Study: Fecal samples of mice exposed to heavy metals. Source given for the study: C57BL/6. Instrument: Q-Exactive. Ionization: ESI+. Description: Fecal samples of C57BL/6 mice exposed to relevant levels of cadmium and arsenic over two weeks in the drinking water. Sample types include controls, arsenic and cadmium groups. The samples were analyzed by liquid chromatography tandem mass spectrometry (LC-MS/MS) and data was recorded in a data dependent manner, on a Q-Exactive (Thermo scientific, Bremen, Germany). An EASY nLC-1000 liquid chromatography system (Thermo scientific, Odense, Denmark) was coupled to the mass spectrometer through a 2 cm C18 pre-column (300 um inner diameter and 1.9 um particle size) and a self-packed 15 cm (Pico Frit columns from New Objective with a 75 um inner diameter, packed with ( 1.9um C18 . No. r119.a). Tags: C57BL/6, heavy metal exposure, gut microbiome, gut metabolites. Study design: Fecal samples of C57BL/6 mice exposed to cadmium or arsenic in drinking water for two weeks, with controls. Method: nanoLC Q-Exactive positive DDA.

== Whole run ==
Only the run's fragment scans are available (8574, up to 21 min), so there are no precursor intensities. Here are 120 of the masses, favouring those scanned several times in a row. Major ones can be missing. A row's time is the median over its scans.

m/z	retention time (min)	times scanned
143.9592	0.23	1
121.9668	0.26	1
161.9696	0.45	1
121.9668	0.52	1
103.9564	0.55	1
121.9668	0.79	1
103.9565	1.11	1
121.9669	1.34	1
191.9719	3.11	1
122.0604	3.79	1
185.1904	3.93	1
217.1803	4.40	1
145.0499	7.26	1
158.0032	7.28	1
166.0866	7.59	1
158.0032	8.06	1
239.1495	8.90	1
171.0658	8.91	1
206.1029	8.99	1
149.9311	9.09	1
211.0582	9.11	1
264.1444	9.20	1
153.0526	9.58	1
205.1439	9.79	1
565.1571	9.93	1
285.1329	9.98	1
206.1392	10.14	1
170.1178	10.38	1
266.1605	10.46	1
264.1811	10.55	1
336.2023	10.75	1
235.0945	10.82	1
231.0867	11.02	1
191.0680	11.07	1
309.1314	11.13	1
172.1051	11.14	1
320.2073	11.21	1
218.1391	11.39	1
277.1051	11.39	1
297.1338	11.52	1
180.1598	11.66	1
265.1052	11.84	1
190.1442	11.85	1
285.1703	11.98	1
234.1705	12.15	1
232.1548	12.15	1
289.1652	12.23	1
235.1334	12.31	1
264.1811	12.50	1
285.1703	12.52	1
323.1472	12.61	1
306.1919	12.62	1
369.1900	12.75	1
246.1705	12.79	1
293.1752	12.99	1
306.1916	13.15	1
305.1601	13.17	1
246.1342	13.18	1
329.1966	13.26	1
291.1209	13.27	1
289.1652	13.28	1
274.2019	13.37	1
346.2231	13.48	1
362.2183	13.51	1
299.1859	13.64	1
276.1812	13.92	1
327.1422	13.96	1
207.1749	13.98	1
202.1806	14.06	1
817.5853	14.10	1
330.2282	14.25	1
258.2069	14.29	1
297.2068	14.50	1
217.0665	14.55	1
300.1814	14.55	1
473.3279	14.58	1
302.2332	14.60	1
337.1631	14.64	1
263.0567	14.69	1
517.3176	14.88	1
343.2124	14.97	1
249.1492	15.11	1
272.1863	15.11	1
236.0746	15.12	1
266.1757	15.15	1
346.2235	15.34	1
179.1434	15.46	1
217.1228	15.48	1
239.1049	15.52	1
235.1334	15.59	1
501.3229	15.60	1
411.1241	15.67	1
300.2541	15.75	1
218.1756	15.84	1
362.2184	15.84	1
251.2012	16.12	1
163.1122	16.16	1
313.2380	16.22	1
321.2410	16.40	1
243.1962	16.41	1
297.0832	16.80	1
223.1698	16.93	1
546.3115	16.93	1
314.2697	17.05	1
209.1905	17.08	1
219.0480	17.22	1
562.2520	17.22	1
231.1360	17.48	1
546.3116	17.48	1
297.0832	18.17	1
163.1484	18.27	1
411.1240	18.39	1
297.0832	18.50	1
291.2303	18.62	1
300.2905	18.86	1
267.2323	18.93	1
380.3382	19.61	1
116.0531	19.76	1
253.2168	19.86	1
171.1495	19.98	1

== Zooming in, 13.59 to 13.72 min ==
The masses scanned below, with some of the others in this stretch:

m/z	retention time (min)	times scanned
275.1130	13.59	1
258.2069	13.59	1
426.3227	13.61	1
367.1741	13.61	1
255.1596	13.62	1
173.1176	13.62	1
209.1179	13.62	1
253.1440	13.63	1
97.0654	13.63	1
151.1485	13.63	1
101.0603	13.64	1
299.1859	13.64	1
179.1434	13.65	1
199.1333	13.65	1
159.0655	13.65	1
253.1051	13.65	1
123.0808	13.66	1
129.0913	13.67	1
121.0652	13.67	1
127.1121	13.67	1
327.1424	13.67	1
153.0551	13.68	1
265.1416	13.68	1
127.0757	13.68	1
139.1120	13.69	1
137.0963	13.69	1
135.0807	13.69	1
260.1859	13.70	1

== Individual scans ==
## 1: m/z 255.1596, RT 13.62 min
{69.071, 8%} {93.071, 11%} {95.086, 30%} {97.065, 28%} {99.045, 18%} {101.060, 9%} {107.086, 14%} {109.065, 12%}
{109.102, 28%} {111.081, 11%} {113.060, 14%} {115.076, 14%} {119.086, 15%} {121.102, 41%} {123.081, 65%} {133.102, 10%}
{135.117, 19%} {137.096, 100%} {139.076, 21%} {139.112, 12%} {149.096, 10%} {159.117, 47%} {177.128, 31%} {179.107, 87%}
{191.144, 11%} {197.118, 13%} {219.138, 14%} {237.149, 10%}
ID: Likely formula C14H22O4 ([M+H]+, ion C14H23O4+). Confidence 0.93.
Fragment ions:
  m/z 69.071 C5H9+ (loss of C9H14O4)
  m/z 93.071 C7H9+ (loss of C7H14O4)
  m/z 95.086 C7H11+ (loss of C7H12O4)
  m/z 97.065 C6H9O+ (loss of C8H14O3)
  m/z 99.045 C5H7O2+ (loss of C9H16O2)
  m/z 101.060 C5H9O2+ (loss of C9H14O2)
  m/z 107.086 C8H11+ (loss of C6H12O4)
  m/z 109.065 C7H9O+ (loss of C7H14O3)
  m/z 109.102 C8H13+ (loss of C6H10O4)
  m/z 111.081 C7H11O+ (loss of C7H12O3)
  m/z 113.060 C6H9O2+ (loss of C8H14O2)
  m/z 115.076 C6H11O2+ (loss of C8H12O2)
  m/z 119.086 C9H11+ (loss of C5H12O4)
  m/z 121.102 C9H13+ (loss of C5H10O4)
  m/z 123.081 C8H11O+ (loss of C6H12O3)
  m/z 133.102 C10H13+ (loss of C4H10O4)
  m/z 135.117 C10H15+ (loss of C4H8O4)
  m/z 137.096 C9H13O+ (loss of C5H10O3)
  m/z 139.076 C8H11O2+ (loss of C6H12O2)
  m/z 139.112 C9H15O+ (loss of C5H8O3)
  m/z 149.096 C10H13O+ (loss of C4H10O3)
  m/z 159.117 C12H15+
  m/z 177.128 C12H17O+ (loss of C2H6O3)
  m/z 179.107 C11H15O2+ (loss of C3H8O2)
  m/z 191.144 C13H19O+ (loss of CH2O2 + H2O)
  m/z 197.118 C11H17O3+ (loss of C3H6O)
  m/z 219.138 C14H19O2+ (loss of 2 H2O)
  m/z 237.149 C14H21O3+ (loss of H2O)

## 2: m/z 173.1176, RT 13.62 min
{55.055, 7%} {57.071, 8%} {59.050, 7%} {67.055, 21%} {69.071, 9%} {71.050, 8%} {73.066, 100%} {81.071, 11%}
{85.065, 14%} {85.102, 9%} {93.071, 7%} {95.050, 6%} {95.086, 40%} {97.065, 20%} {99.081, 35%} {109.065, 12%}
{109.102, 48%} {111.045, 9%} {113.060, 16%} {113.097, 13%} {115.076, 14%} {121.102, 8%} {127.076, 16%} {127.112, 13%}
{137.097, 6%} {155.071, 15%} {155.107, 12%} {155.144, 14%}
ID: Composition C9H17O3+; not identified further. Confidence 1.00.
Fragment ions:
  m/z 55.055 C4H7+ (loss of C5H10O3)
  m/z 57.071 C4H9+ (loss of C5H8O3)
  m/z 59.050 C3H7O+ (loss of C6H10O2)
  m/z 67.055 C5H7+ (loss of C4H10O3)
  m/z 69.071 C5H9+ (loss of C4H8O3)
  m/z 71.050 C4H7O+ (loss of C5H10O2)
  m/z 73.066 C4H9O+ (loss of C5H8O2)
  m/z 81.071 C6H9+ (loss of C3H8O3)
  m/z 85.065 C5H9O+ (loss of C4H8O2)
  m/z 85.102 C6H13+ (loss of C3H4O3)
  m/z 93.071 C7H9+
  m/z 95.050 C6H7O+
  m/z 95.086 C7H11+ (loss of C2H6O3)
  m/z 97.065 C6H9O+ (loss of C3H8O2)
  m/z 99.081 C6H11O+ (loss of C3H6O2)
  m/z 109.065 C7H9O+
  m/z 109.102 C8H13+ (loss of CH2O2 + H2O)
  m/z 111.045 C6H7O2+
  m/z 113.060 C6H9O2+ (loss of C3H8O)
  m/z 113.097 C7H13O+ (loss of C2H4O2)
  m/z 115.076 C6H11O2+ (loss of C3H6O)
  m/z 127.076 C7H11O2+ (loss of C2H6O)
  m/z 127.112 C8H15O+ (loss of CH2O2)
  m/z 137.097 C9H13O+ (loss of 2 H2O)
  m/z 155.107 C9H15O2+ (loss of H2O)

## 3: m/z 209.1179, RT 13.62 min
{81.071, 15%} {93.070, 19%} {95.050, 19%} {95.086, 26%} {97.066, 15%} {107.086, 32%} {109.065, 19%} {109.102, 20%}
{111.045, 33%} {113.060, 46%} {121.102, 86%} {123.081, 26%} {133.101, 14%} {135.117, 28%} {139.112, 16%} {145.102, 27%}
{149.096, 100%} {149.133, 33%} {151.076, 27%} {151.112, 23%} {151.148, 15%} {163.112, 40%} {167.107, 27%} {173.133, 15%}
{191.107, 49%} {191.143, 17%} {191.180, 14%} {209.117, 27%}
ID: Composition C12H17O3+; not identified further. Confidence 1.00.
Fragment ions:
  m/z 81.071 C6H9+ (loss of C6H8O3)
  m/z 93.070 C7H9+ (loss of C5H8O3)
  m/z 95.050 C6H7O+ (loss of C6H10O2)
  m/z 95.086 C7H11+ (loss of C5H6O3)
  m/z 97.066 C6H9O+ (loss of C6H8O2)
  m/z 107.086 C8H11+ (loss of C4H6O3)
  m/z 109.065 C7H9O+ (loss of C5H8O2)
  m/z 109.102 C8H13+ (loss of C4H4O3)
  m/z 111.045 C6H7O2+ (loss of C6H10O)
  m/z 113.060 C6H9O2+ (loss of C6H8O)
  m/z 121.102 C9H13+ (loss of C3H4O3)
  m/z 123.081 C8H11O+ (loss of C4H6O2)
  m/z 133.101 C10H13+ (loss of C2H4O3)
  m/z 135.117 C10H15+ (loss of C2H2O3)
  m/z 139.112 C9H15O+ (loss of C3H2O2)
  m/z 145.102 C11H13+ (loss of CH2O2 + H2O)
  m/z 149.096 C10H13O+ (loss of C2H4O2)
  m/z 151.076 C9H11O2+ (loss of C3H6O)
  m/z 151.112 C10H15O+ (loss of C2H2O2)
  m/z 163.112 C11H15O+ (loss of CH2O2)
  m/z 167.107 C10H15O2+ (loss of C2H2O)
  m/z 191.107 C12H15O2+ (loss of H2O)
  m/z 209.117 precursor

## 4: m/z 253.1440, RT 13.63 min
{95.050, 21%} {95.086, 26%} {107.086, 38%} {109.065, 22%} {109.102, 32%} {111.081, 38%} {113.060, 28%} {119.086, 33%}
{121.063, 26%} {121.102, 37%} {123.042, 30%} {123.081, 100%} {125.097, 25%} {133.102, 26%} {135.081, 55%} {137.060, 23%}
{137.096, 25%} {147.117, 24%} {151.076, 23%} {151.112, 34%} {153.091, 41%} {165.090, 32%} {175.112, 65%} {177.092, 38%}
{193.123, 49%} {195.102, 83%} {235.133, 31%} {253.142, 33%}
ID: Composition C14H21O4+; not identified further. Confidence 0.99.
Fragment ions:
  m/z 95.050 C6H7O+ (loss of C8H14O3)
  m/z 95.086 C7H11+ (loss of C7H10O4)
  m/z 107.086 C8H11+ (loss of C6H10O4)
  m/z 109.065 C7H9O+ (loss of C7H12O3)
  m/z 109.102 C8H13+ (loss of C6H8O4)
  m/z 111.081 C7H11O+ (loss of C7H10O3)
  m/z 113.060 C6H9O2+ (loss of C8H12O2)
  m/z 119.086 C9H11+ (loss of C5H10O4)
  m/z 121.102 C9H13+ (loss of C5H8O4)
  m/z 123.081 C8H11O+ (loss of C6H10O3)
  m/z 125.097 C8H13O+ (loss of C6H8O3)
  m/z 133.102 C10H13+ (loss of C4H8O4)
  m/z 135.081 C9H11O+ (loss of C5H10O3)
  m/z 137.060 C8H9O2+ (loss of C6H12O2)
  m/z 137.096 C9H13O+ (loss of C5H8O3)
  m/z 147.117 C11H15+ (loss of C3H6O4)
  m/z 151.076 C9H11O2+ (loss of C5H10O2)
  m/z 151.112 C10H15O+ (loss of C4H6O3)
  m/z 153.091 C9H13O2+ (loss of C5H8O2)
  m/z 175.112 C12H15O+ (loss of C2H6O3)
  m/z 177.092 C11H13O2+ (loss of C3H8O2)
  m/z 193.123 C12H17O2+ (loss of C2H4O2)
  m/z 195.102 C11H15O3+ (loss of C3H6O)
  m/z 235.133 C14H19O3+ (loss of H2O)
  m/z 253.142 precursor

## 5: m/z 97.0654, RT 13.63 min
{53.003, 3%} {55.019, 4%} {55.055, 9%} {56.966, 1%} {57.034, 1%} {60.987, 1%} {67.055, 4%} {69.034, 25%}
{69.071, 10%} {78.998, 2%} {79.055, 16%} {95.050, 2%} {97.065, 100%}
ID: Composition C6H9O+; not identified further. Confidence 1.00.
Fragment ions:
  m/z 53.003 C3HO+ (loss of C3H8)
  m/z 55.019 C3H3O+ (loss of C3H6)
  m/z 55.055 C4H7+ (loss of C2H2O)
  m/z 67.055 C5H7+ (loss of CH2O)
  m/z 69.034 C4H5O+ (loss of C2H4)
  m/z 69.071 C5H9+ (loss of CO)
  m/z 79.055 C6H7+ (loss of H2O)
  m/z 97.065 precursor

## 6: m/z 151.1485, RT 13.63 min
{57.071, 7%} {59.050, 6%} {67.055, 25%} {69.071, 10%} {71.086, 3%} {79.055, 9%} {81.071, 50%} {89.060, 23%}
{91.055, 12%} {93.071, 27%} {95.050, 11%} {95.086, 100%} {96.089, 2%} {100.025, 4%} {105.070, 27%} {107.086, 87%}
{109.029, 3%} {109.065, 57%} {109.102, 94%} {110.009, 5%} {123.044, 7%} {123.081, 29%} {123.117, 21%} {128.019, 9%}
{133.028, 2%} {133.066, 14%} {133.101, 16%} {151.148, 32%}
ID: Composition C11H19+; not identified further. Confidence 1.00.
Fragment ions:
  m/z 57.071 C4H9+ (loss of C7H10)
  m/z 67.055 C5H7+ (loss of C6H12)
  m/z 69.071 C5H9+ (loss of C6H10)
  m/z 79.055 C6H7+ (loss of C5H12)
  m/z 81.071 C6H9+ (loss of C5H10)
  m/z 93.071 C7H9+ (loss of C4H10)
  m/z 95.086 C7H11+ (loss of C4H8)
  m/z 107.086 C8H11+ (loss of C3H8)
  m/z 109.102 C8H13+ (loss of C3H6)
  m/z 123.117 C9H15+ (loss of C2H4)
  m/z 151.148 precursor

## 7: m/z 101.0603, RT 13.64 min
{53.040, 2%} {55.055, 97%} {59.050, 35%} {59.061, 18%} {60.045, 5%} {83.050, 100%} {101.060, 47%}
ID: Composition C5H9O2+; not identified further. Confidence 1.00. Class: Lactones.
Fragment ions:
  m/z 55.055 C4H7+ (loss of CH2O2)
  m/z 59.050 C3H7O+ (loss of C2H2O)
  m/z 83.050 C5H7O+ (loss of H2O)
  m/z 101.060 precursor

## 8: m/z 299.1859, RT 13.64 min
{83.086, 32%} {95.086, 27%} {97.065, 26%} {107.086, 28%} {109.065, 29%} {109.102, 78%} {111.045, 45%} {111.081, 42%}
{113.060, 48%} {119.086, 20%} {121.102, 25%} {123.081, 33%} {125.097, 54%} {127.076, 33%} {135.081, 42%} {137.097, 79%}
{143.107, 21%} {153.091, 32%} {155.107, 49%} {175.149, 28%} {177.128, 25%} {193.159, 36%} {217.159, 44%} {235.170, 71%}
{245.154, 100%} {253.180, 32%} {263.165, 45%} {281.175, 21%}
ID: Composition C16H27O5+; not identified further. Confidence 0.99.
Fragment ions:
  m/z 83.086 C6H11+
  m/z 95.086 C7H11+
  m/z 97.065 C6H9O+
  m/z 107.086 C8H11+ (loss of C8H16O5)
  m/z 109.065 C7H9O+ (loss of C9H18O4)
  m/z 109.102 C8H13+ (loss of C8H14O5)
  m/z 111.045 C6H7O2+ (loss of C10H20O3)
  m/z 111.081 C7H11O+ (loss of C9H16O4)
  m/z 113.060 C6H9O2+ (loss of C10H18O3)
  m/z 119.086 C9H11+ (loss of C7H16O5)
  m/z 121.102 C9H13+ (loss of C7H14O5)
  m/z 123.081 C8H11O+ (loss of C8H16O4)
  m/z 125.097 C8H13O+ (loss of C8H14O4)
  m/z 127.076 C7H11O2+ (loss of C9H16O3)
  m/z 135.081 C9H11O+ (loss of C7H16O4)
  m/z 137.097 C9H13O+ (loss of C7H14O4)
  m/z 143.107 C8H15O2+ (loss of C8H12O3)
  m/z 153.091 C9H13O2+ (loss of C7H14O3)
  m/z 155.107 C9H15O2+ (loss of C7H12O3)
  m/z 175.149 C13H19+ (loss of C3H8O5)
  m/z 177.128 C12H17O+ (loss of C4H10O4)
  m/z 193.159 C13H21O+ (loss of C3H6O4)
  m/z 217.159 C15H21O+
  m/z 235.170 C15H23O2+ (loss of CH2O2 + H2O)
  m/z 245.154 C16H21O2+ (loss of 3 H2O)
  m/z 253.180 C15H25O3+ (loss of CH2O2)
  m/z 263.165 C16H23O3+ (loss of 2 H2O)
  m/z 281.175 C16H25O4+ (loss of H2O)

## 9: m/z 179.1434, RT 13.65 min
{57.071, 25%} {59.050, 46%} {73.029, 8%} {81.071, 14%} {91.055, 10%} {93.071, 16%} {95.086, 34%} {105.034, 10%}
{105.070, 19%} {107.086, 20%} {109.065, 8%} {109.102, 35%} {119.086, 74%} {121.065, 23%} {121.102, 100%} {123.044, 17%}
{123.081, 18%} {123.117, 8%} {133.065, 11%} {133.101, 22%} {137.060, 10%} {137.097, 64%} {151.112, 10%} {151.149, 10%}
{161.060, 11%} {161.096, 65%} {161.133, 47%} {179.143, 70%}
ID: Composition C12H19O+; not identified further. Confidence 1.00.
Fragment ions:
  m/z 57.071 C4H9+ (loss of C8H10O)
  m/z 59.050 C3H7O+ (loss of C9H12)
  m/z 81.071 C6H9+ (loss of C6H10O)
  m/z 91.055 C7H7+ (loss of C5H12O)
  m/z 93.071 C7H9+ (loss of C5H10O)
  m/z 95.086 C7H11+ (loss of C5H8O)
  m/z 105.070 C8H9+ (loss of C4H10O)
  m/z 107.086 C8H11+ (loss of C4H8O)
  m/z 109.065 C7H9O+ (loss of C5H10)
  m/z 109.102 C8H13+ (loss of C4H6O)
  m/z 119.086 C9H11+ (loss of C3H8O)
  m/z 121.065 C8H9O+ (loss of C4H10)
  m/z 121.102 C9H13+ (loss of C3H6O)
  m/z 123.081 C8H11O+ (loss of C4H8)
  m/z 123.117 C9H15+ (loss of C3H4O)
  m/z 133.101 C10H13+ (loss of C2H6O)
  m/z 137.097 C9H13O+ (loss of C3H6)
  m/z 151.112 C10H15O+ (loss of C2H4)
  m/z 151.149 C11H19+ (loss of CO)
  m/z 161.133 C12H17+ (loss of H2O)
  m/z 179.143 precursor

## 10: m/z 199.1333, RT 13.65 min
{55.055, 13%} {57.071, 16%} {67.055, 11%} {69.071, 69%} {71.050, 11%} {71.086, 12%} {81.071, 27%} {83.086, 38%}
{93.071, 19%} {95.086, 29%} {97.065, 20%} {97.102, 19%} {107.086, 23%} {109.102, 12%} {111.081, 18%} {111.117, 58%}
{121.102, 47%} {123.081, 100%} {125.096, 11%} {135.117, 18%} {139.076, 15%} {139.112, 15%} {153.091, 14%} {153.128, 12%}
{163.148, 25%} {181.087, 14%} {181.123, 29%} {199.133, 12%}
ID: Likely formula C11H18O3 ([M+H]+, ion C11H19O3+). Confidence 0.86.
Fragment ions:
  m/z 55.055 C4H7+ (loss of C7H12O3)
  m/z 57.071 C4H9+ (loss of C7H10O3)
  m/z 67.055 C5H7+ (loss of C6H12O3)
  m/z 69.071 C5H9+ (loss of C6H10O3)
  m/z 71.050 C4H7O+ (loss of C7H12O2)
  m/z 71.086 C5H11+ (loss of C6H8O3)
  m/z 81.071 C6H9+ (loss of C5H10O3)
  m/z 83.086 C6H11+ (loss of C5H8O3)
  m/z 93.071 C7H9+ (loss of C4H10O3)
  m/z 95.086 C7H11+ (loss of C4H8O3)
  m/z 97.065 C6H9O+ (loss of C5H10O2)
  m/z 97.102 C7H13+ (loss of C4H6O3)
  m/z 107.086 C8H11+ (loss of C3H8O3)
  m/z 109.102 C8H13+ (loss of C3H6O3)
  m/z 111.081 C7H11O+ (loss of C4H8O2)
  m/z 111.117 C8H15+ (loss of C3H4O3)
  m/z 121.102 C9H13+ (loss of C2H6O3)
  m/z 123.081 C8H11O+ (loss of C3H8O2)
  m/z 125.096 C8H13O+ (loss of C3H6O2)
  m/z 135.117 C10H15+ (loss of CH2O2 + H2O)
  m/z 139.076 C8H11O2+ (loss of C3H8O)
  m/z 139.112 C9H15O+ (loss of C2H4O2)
  m/z 153.091 C9H13O2+ (loss of C2H6O)
  m/z 153.128 C10H17O+ (loss of CH2O2)
  m/z 181.123 C11H17O2+ (loss of H2O)
  m/z 199.133 precursor

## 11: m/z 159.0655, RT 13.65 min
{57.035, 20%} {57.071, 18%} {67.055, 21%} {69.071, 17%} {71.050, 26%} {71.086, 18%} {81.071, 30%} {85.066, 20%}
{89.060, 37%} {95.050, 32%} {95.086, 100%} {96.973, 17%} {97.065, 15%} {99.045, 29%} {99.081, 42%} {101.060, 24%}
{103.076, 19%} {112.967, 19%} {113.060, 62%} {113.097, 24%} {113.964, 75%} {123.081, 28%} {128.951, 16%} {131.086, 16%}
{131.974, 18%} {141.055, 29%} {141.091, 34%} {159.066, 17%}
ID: Likely formula C7H10O4 ([M+H]+, ion C7H11O4+). Confidence 0.96.
Fragment ions:
  m/z 57.035 C3H5O+ (loss of C4H6O3)
  m/z 57.071 C4H9+ (loss of C3H2O4)
  m/z 67.055 C5H7+ (loss of C2H4O4)
  m/z 69.071 C5H9+ (loss of C2H2O4)
  m/z 71.050 C4H7O+ (loss of C3H4O3)
  m/z 71.086 C5H11+ (loss of C2O4)
  m/z 81.071 C6H9+ (loss of CH2O4)
  m/z 85.066 C5H9O+ (loss of C2H2O3)
  m/z 89.060 C4H9O2+ (loss of C3H2O2)
  m/z 95.050 C6H7O+ (loss of CH2O2 + H2O)
  m/z 97.065 C6H9O+ (loss of CH2O3)
  m/z 99.045 C5H7O2+ (loss of C2H4O2)
  m/z 101.060 C5H9O2+ (loss of C2H2O2)
  m/z 103.076 C5H11O2+ (loss of C2O2)
  m/z 113.060 C6H9O2+ (loss of CH2O2)
  m/z 141.055 C7H9O3+ (loss of H2O)
  m/z 159.066 precursor

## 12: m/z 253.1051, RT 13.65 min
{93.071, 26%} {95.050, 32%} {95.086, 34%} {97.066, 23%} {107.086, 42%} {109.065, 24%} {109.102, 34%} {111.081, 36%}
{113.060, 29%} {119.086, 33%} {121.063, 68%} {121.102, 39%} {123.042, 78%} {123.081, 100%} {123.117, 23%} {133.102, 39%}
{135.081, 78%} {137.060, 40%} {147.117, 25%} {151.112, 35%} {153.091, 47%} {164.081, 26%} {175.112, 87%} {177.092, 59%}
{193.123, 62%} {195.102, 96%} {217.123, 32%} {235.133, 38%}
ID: Composition C11H18NaO5+; not identified further. Another ion of the same compound would help confirm this. Confidence 0.97.
Fragment ions:
  m/z 93.071 C7H9+ (loss of C4H9NaO5)
  m/z 95.050 C6H7O+ (loss of C5H11NaO4)
  m/z 95.086 C7H11+ (loss of C4H7NaO5)
  m/z 97.066 C6H9O+ (loss of C5H9NaO4)
  m/z 107.086 C8H11+ (loss of C3H7NaO5)
  m/z 109.065 C7H9O+ (loss of C4H9NaO4)
  m/z 109.102 C8H13+ (loss of C3H5NaO5)
  m/z 111.081 C7H11O+ (loss of C4H7NaO4)
  m/z 113.060 C6H9O2+ (loss of C5H9NaO3)
  m/z 119.086 C9H11+
  m/z 121.063 C6H10NaO+ (loss of C5H8O4)
  m/z 121.102 C9H13+ (loss of C2H5NaO5)
  m/z 123.042 C5H8NaO2+ (loss of C6H10O3)
  m/z 123.081 C8H11O+ (loss of C3H7NaO4)
  m/z 123.117 C9H15+ (loss of C2H3NaO5)
  m/z 133.102 C10H13+
  m/z 135.081 C9H11O+
  m/z 137.060 C8H9O2+
  m/z 151.112 C10H15O+ (loss of CH3NaO4)
  m/z 153.091 C9H13O2+ (loss of C2H5NaO3)
  m/z 177.092 C11H13O2+
  m/z 195.102 C11H15O3+

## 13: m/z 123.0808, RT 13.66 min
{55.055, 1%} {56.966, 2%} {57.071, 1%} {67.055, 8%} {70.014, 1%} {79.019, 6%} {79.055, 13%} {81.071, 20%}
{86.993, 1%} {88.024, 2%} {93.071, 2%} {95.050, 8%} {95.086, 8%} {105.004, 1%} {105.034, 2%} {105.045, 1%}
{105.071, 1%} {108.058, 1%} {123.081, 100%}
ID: Composition C8H11O+; not identified further. Confidence 1.00.
Fragment ions:
  m/z 55.055 C4H7+ (loss of C4H4O)
  m/z 67.055 C5H7+ (loss of C3H4O)
  m/z 79.019 C5H3O+ (loss of C3H8)
  m/z 79.055 C6H7+ (loss of C2H4O)
  m/z 81.071 C6H9+ (loss of C2H2O)
  m/z 93.071 C7H9+ (loss of CH2O)
  m/z 95.050 C6H7O+ (loss of C2H4)
  m/z 95.086 C7H11+ (loss of CO)
  m/z 123.081 precursor

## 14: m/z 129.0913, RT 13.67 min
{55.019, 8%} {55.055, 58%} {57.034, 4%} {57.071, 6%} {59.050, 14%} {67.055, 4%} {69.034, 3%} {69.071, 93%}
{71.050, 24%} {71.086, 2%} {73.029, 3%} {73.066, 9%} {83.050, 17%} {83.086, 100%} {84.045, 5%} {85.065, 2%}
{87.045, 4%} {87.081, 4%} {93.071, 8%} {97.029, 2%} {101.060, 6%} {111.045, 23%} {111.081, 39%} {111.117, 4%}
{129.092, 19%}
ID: Likely formula C7H12O2 ([M+H]+, ion C7H13O2+). Confidence 0.90.
Fragment ions:
  m/z 55.019 C3H3O+ (loss of C4H10O)
  m/z 55.055 C4H7+ (loss of C3H6O2)
  m/z 57.071 C4H9+ (loss of C3H4O2)
  m/z 59.050 C3H7O+ (loss of C4H6O)
  m/z 67.055 C5H7+ (loss of C2H6O2)
  m/z 69.071 C5H9+ (loss of C2H4O2)
  m/z 71.050 C4H7O+ (loss of C3H6O)
  m/z 73.066 C4H9O+ (loss of C3H4O)
  m/z 83.050 C5H7O+ (loss of C2H6O)
  m/z 83.086 C6H11+ (loss of CH2O2)
  m/z 87.045 C4H7O2+ (loss of C3H6)
  m/z 93.071 C7H9+ (loss of 2 H2O)
  m/z 101.060 C5H9O2+ (loss of C2H4)
  m/z 111.081 C7H11O+ (loss of H2O)
  m/z 129.092 precursor

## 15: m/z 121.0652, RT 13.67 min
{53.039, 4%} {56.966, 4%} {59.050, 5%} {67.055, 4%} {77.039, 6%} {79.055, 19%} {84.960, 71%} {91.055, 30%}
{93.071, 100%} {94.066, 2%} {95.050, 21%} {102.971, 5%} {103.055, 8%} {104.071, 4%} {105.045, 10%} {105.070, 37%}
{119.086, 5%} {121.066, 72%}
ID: Composition C8H9O+; not identified further. Confidence 1.00.
Fragment ions:
  m/z 53.039 C4H5+ (loss of C4H4O)
  m/z 77.039 C6H5+ (loss of C2H4O)
  m/z 79.055 C6H7+ (loss of C2H2O)
  m/z 91.055 C7H7+ (loss of CH2O)
  m/z 93.071 C7H9+ (loss of CO)
  m/z 95.050 C6H7O+ (loss of C2H2)
  m/z 103.055 C8H7+ (loss of H2O)
  m/z 121.066 precursor

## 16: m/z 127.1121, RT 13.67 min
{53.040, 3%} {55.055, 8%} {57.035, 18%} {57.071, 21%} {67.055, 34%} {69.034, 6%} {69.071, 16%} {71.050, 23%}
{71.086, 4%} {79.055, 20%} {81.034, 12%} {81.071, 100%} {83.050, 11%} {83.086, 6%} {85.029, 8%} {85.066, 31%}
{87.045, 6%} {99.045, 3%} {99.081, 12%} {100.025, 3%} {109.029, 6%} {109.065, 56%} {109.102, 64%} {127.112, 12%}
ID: Likely formula C8H14O ([M+H]+, ion C8H15O+). Confidence 0.96.
Fragment ions:
  m/z 55.055 C4H7+ (loss of C4H8O)
  m/z 57.035 C3H5O+ (loss of C5H10)
  m/z 57.071 C4H9+ (loss of C4H6O)
  m/z 67.055 C5H7+ (loss of C3H8O)
  m/z 69.034 C4H5O+ (loss of C4H10)
  m/z 69.071 C5H9+ (loss of C3H6O)
  m/z 71.050 C4H7O+ (loss of C4H8)
  m/z 79.055 C6H7+
  m/z 81.071 C6H9+ (loss of C2H6O)
  m/z 83.050 C5H7O+ (loss of C3H8)
  m/z 83.086 C6H11+ (loss of C2H4O)
  m/z 85.066 C5H9O+ (loss of C3H6)
  m/z 99.081 C6H11O+ (loss of C2H4)
  m/z 109.102 C8H13+ (loss of H2O)
  m/z 127.112 precursor

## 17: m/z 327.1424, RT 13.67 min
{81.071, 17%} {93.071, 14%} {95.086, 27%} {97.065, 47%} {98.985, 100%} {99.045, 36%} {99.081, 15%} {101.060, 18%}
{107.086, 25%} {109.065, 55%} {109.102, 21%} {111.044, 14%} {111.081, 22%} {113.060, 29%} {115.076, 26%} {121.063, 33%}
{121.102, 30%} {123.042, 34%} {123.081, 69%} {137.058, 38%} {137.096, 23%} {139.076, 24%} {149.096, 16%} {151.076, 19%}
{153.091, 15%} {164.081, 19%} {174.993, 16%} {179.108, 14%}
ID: Best ion formula, uncertain: C14H24NaO7+. This spectrum alone may not be enough to confirm it. Confidence 0.71.
Fragment ions:
  m/z 81.071 C6H9+
  m/z 93.071 C7H9+
  m/z 95.086 C7H11+
  m/z 97.065 C6H9O+
  m/z 99.045 C5H7O2+
  m/z 99.081 C6H11O+
  m/z 101.060 C5H9O2+
  m/z 107.086 C8H11+
  m/z 109.065 C7H9O+
  m/z 109.102 C8H13+
  m/z 111.044 C6H7O2+
  m/z 111.081 C7H11O+
  m/z 113.060 C6H9O2+
  m/z 115.076 C6H11O2+
  m/z 121.063 C6H10NaO+
  m/z 121.102 C9H13+
  m/z 123.042 C5H8NaO2+
  m/z 123.081 C8H11O+
  m/z 137.058 C6H10NaO2+ (loss of C8H14O5)
  m/z 137.096 C9H13O+ (loss of C5H11NaO6)
  m/z 139.076 C8H11O2+ (loss of C6H13NaO5)
  m/z 149.096 C10H13O+
  m/z 151.076 C9H11O2+
  m/z 153.091 C9H13O2+ (loss of C5H11NaO5)
  m/z 179.108 C11H15O2+

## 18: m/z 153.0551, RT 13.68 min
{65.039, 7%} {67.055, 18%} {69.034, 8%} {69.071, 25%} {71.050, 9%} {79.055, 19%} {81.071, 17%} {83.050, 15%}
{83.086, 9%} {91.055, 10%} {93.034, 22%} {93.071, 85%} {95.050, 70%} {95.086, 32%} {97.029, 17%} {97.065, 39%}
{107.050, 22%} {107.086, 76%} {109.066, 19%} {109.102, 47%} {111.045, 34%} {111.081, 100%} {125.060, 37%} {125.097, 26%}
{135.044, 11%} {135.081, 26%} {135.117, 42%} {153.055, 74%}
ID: Composition C8H9O3+; not identified further. Confidence 1.00.
Fragment ions:
  m/z 65.039 C5H5+ (loss of C3H4O3)
  m/z 67.055 C5H7+ (loss of C3H2O3)
  m/z 69.034 C4H5O+ (loss of C4H4O2)
  m/z 69.071 C5H9+ (loss of C3O3)
  m/z 71.050 C4H7O+ (loss of C4H2O2)
  m/z 79.055 C6H7+ (loss of C2H2O3)
  m/z 81.071 C6H9+ (loss of C2O3)
  m/z 83.050 C5H7O+ (loss of C3H2O2)
  m/z 91.055 C7H7+ (loss of CH2O3)
  m/z 93.034 C6H5O+ (loss of C2H4O2)
  m/z 95.050 C6H7O+ (loss of C2H2O2)
  m/z 97.029 C5H5O2+ (loss of C3H4O)
  m/z 97.065 C6H9O+ (loss of C2O2)
  m/z 107.050 C7H7O+ (loss of CH2O2)
  m/z 109.066 C7H9O+ (loss of CO2)
  m/z 111.045 C6H7O2+ (loss of C2H2O)
  m/z 125.060 C7H9O2+ (loss of CO)
  m/z 135.044 C8H7O2+ (loss of H2O)
  m/z 153.055 precursor

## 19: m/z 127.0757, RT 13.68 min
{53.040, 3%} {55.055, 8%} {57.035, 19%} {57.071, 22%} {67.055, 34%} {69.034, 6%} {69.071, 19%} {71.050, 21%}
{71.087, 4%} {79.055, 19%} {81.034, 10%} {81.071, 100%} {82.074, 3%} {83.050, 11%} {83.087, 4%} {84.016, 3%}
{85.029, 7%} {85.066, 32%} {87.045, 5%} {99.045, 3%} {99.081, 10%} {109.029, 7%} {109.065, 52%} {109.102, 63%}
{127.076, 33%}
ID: Likely formula C7H10O2 ([M+H]+, ion C7H11O2+). Confidence 0.87.
Fragment ions:
  m/z 55.055 C4H7+ (loss of C3H4O2)
  m/z 57.035 C3H5O+ (loss of C4H6O)
  m/z 57.071 C4H9+ (loss of C3H2O2)
  m/z 67.055 C5H7+ (loss of C2H4O2)
  m/z 69.034 C4H5O+ (loss of C3H6O)
  m/z 69.071 C5H9+ (loss of C2H2O2)
  m/z 71.050 C4H7O+ (loss of C3H4O)
  m/z 71.087 C5H11+ (loss of C2O2)
  m/z 79.055 C6H7+ (loss of CH4O2)
  m/z 81.034 C5H5O+ (loss of C2H6O)
  m/z 81.071 C6H9+ (loss of CH2O2)
  m/z 83.050 C5H7O+ (loss of C2H4O)
  m/z 83.087 C6H11+ (loss of CO2)
  m/z 85.029 C4H5O2+ (loss of C3H6)
  m/z 85.066 C5H9O+ (loss of C2H2O)
  m/z 87.045 C4H7O2+ (loss of C3H4)
  m/z 99.081 C6H11O+ (loss of CO)
  m/z 109.065 C7H9O+ (loss of H2O)
  m/z 127.076 precursor

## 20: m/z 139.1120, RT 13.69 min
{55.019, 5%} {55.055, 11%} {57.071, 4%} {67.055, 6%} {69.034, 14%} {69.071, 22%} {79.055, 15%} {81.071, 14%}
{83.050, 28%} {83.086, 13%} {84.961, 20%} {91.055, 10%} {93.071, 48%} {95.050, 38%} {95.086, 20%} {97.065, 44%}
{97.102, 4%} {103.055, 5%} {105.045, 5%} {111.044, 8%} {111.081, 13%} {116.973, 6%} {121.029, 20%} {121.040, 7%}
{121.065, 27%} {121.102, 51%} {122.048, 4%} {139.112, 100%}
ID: Composition C9H15O+; not identified further. Confidence 1.00.
Fragment ions:
  m/z 55.019 C3H3O+ (loss of C6H12)
  m/z 55.055 C4H7+ (loss of C5H8O)
  m/z 57.071 C4H9+ (loss of C5H6O)
  m/z 67.055 C5H7+ (loss of C4H8O)
  m/z 69.034 C4H5O+ (loss of C5H10)
  m/z 69.071 C5H9+ (loss of C4H6O)
  m/z 79.055 C6H7+ (loss of C3H8O)
  m/z 81.071 C6H9+ (loss of C3H6O)
  m/z 83.050 C5H7O+ (loss of C4H8)
  m/z 83.086 C6H11+ (loss of C3H4O)
  m/z 91.055 C7H7+
  m/z 93.071 C7H9+ (loss of C2H6O)
  m/z 95.050 C6H7O+ (loss of C3H8)
  m/z 95.086 C7H11+ (loss of C2H4O)
  m/z 97.065 C6H9O+ (loss of C3H6)
  m/z 97.102 C7H13+ (loss of C2H2O)
  m/z 111.081 C7H11O+ (loss of C2H4)
  m/z 121.102 C9H13+ (loss of H2O)
  m/z 139.112 precursor

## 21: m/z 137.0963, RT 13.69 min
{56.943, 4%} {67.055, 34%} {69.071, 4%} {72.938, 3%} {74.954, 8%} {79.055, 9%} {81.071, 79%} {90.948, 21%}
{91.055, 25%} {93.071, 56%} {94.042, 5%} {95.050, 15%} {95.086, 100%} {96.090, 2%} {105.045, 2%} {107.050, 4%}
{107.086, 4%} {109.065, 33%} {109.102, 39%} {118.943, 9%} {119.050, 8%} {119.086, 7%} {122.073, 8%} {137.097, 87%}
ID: Composition C9H13O+; not identified further. Confidence 1.00.
Fragment ions:
  m/z 67.055 C5H7+ (loss of C4H6O)
  m/z 69.071 C5H9+ (loss of C4H4O)
  m/z 79.055 C6H7+ (loss of C3H6O)
  m/z 81.071 C6H9+ (loss of C3H4O)
  m/z 91.055 C7H7+ (loss of C2H6O)
  m/z 93.071 C7H9+ (loss of C2H4O)
  m/z 95.050 C6H7O+ (loss of C3H6)
  m/z 95.086 C7H11+ (loss of C2H2O)
  m/z 109.065 C7H9O+ (loss of C2H4)
  m/z 109.102 C8H13+ (loss of CO)
  m/z 119.086 C9H11+ (loss of H2O)
  m/z 137.097 precursor

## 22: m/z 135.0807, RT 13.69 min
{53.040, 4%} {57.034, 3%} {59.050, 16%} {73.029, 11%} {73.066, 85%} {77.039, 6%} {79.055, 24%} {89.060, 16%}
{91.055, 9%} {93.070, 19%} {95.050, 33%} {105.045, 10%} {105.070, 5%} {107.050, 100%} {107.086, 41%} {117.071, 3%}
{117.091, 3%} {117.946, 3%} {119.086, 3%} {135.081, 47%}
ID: Composition C9H11O+; not identified further. Confidence 1.00.
Fragment ions:
  m/z 53.040 C4H5+ (loss of C5H6O)
  m/z 59.050 C3H7O+ (loss of C6H4)
  m/z 77.039 C6H5+ (loss of C3H6O)
  m/z 79.055 C6H7+ (loss of C3H4O)
  m/z 91.055 C7H7+ (loss of C2H4O)
  m/z 93.070 C7H9+ (loss of C2H2O)
  m/z 95.050 C6H7O+ (loss of C3H4)
  m/z 105.070 C8H9+ (loss of CH2O)
  m/z 107.050 C7H7O+ (loss of C2H4)
  m/z 107.086 C8H11+ (loss of CO)
  m/z 135.081 precursor

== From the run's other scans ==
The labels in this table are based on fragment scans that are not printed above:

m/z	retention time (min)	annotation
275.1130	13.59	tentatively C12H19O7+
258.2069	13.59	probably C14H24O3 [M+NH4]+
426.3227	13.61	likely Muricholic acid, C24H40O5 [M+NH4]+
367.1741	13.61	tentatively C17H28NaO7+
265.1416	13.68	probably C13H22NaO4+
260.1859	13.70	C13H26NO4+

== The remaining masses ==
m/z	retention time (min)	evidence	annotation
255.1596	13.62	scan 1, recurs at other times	probably C14H22O4 [M+H]+ (perhaps background, or a peak's tail)
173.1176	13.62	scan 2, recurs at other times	C9H17O3+ (perhaps background, or a peak's tail)
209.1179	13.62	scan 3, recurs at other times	C12H17O3+ (perhaps background, or a peak's tail)
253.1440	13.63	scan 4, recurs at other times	C14H21O4+ (perhaps background, or a peak's tail)
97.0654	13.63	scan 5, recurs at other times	C6H9O+ (perhaps background, or a peak's tail)
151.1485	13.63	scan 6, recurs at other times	C11H19+ (perhaps background, or a peak's tail)
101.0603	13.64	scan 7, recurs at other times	C5H9O2+ (perhaps background, or a peak's tail)
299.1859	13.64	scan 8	C16H27O5+
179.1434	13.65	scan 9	C12H19O+
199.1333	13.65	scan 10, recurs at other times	probably C11H18O3 [M+H]+ (perhaps background, or a peak's tail)
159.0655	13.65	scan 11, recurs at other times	probably C7H10O4 [M+H]+ (perhaps background, or a peak's tail)
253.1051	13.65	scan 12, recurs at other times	probably C11H18NaO5+ (perhaps background, or a peak's tail)
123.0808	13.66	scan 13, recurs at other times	C8H11O+ (perhaps background, or a peak's tail)
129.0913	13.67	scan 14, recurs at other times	probably C7H12O2 [M+H]+ (perhaps background, or a peak's tail)
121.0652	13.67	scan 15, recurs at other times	C8H9O+ (perhaps background, or a peak's tail)
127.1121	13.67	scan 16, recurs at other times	probably C8H14O [M+H]+ (perhaps background, or a peak's tail)
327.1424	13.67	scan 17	tentatively C14H24NaO7+
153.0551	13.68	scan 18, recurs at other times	C8H9O3+ (perhaps background, or a peak's tail)
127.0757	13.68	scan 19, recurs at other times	probably C7H10O2 [M+H]+ (perhaps background, or a peak's tail)
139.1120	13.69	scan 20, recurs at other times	C9H15O+ (perhaps background, or a peak's tail)
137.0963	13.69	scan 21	C9H13O+
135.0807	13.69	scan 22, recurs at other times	C9H11O+ (perhaps background, or a peak's tail)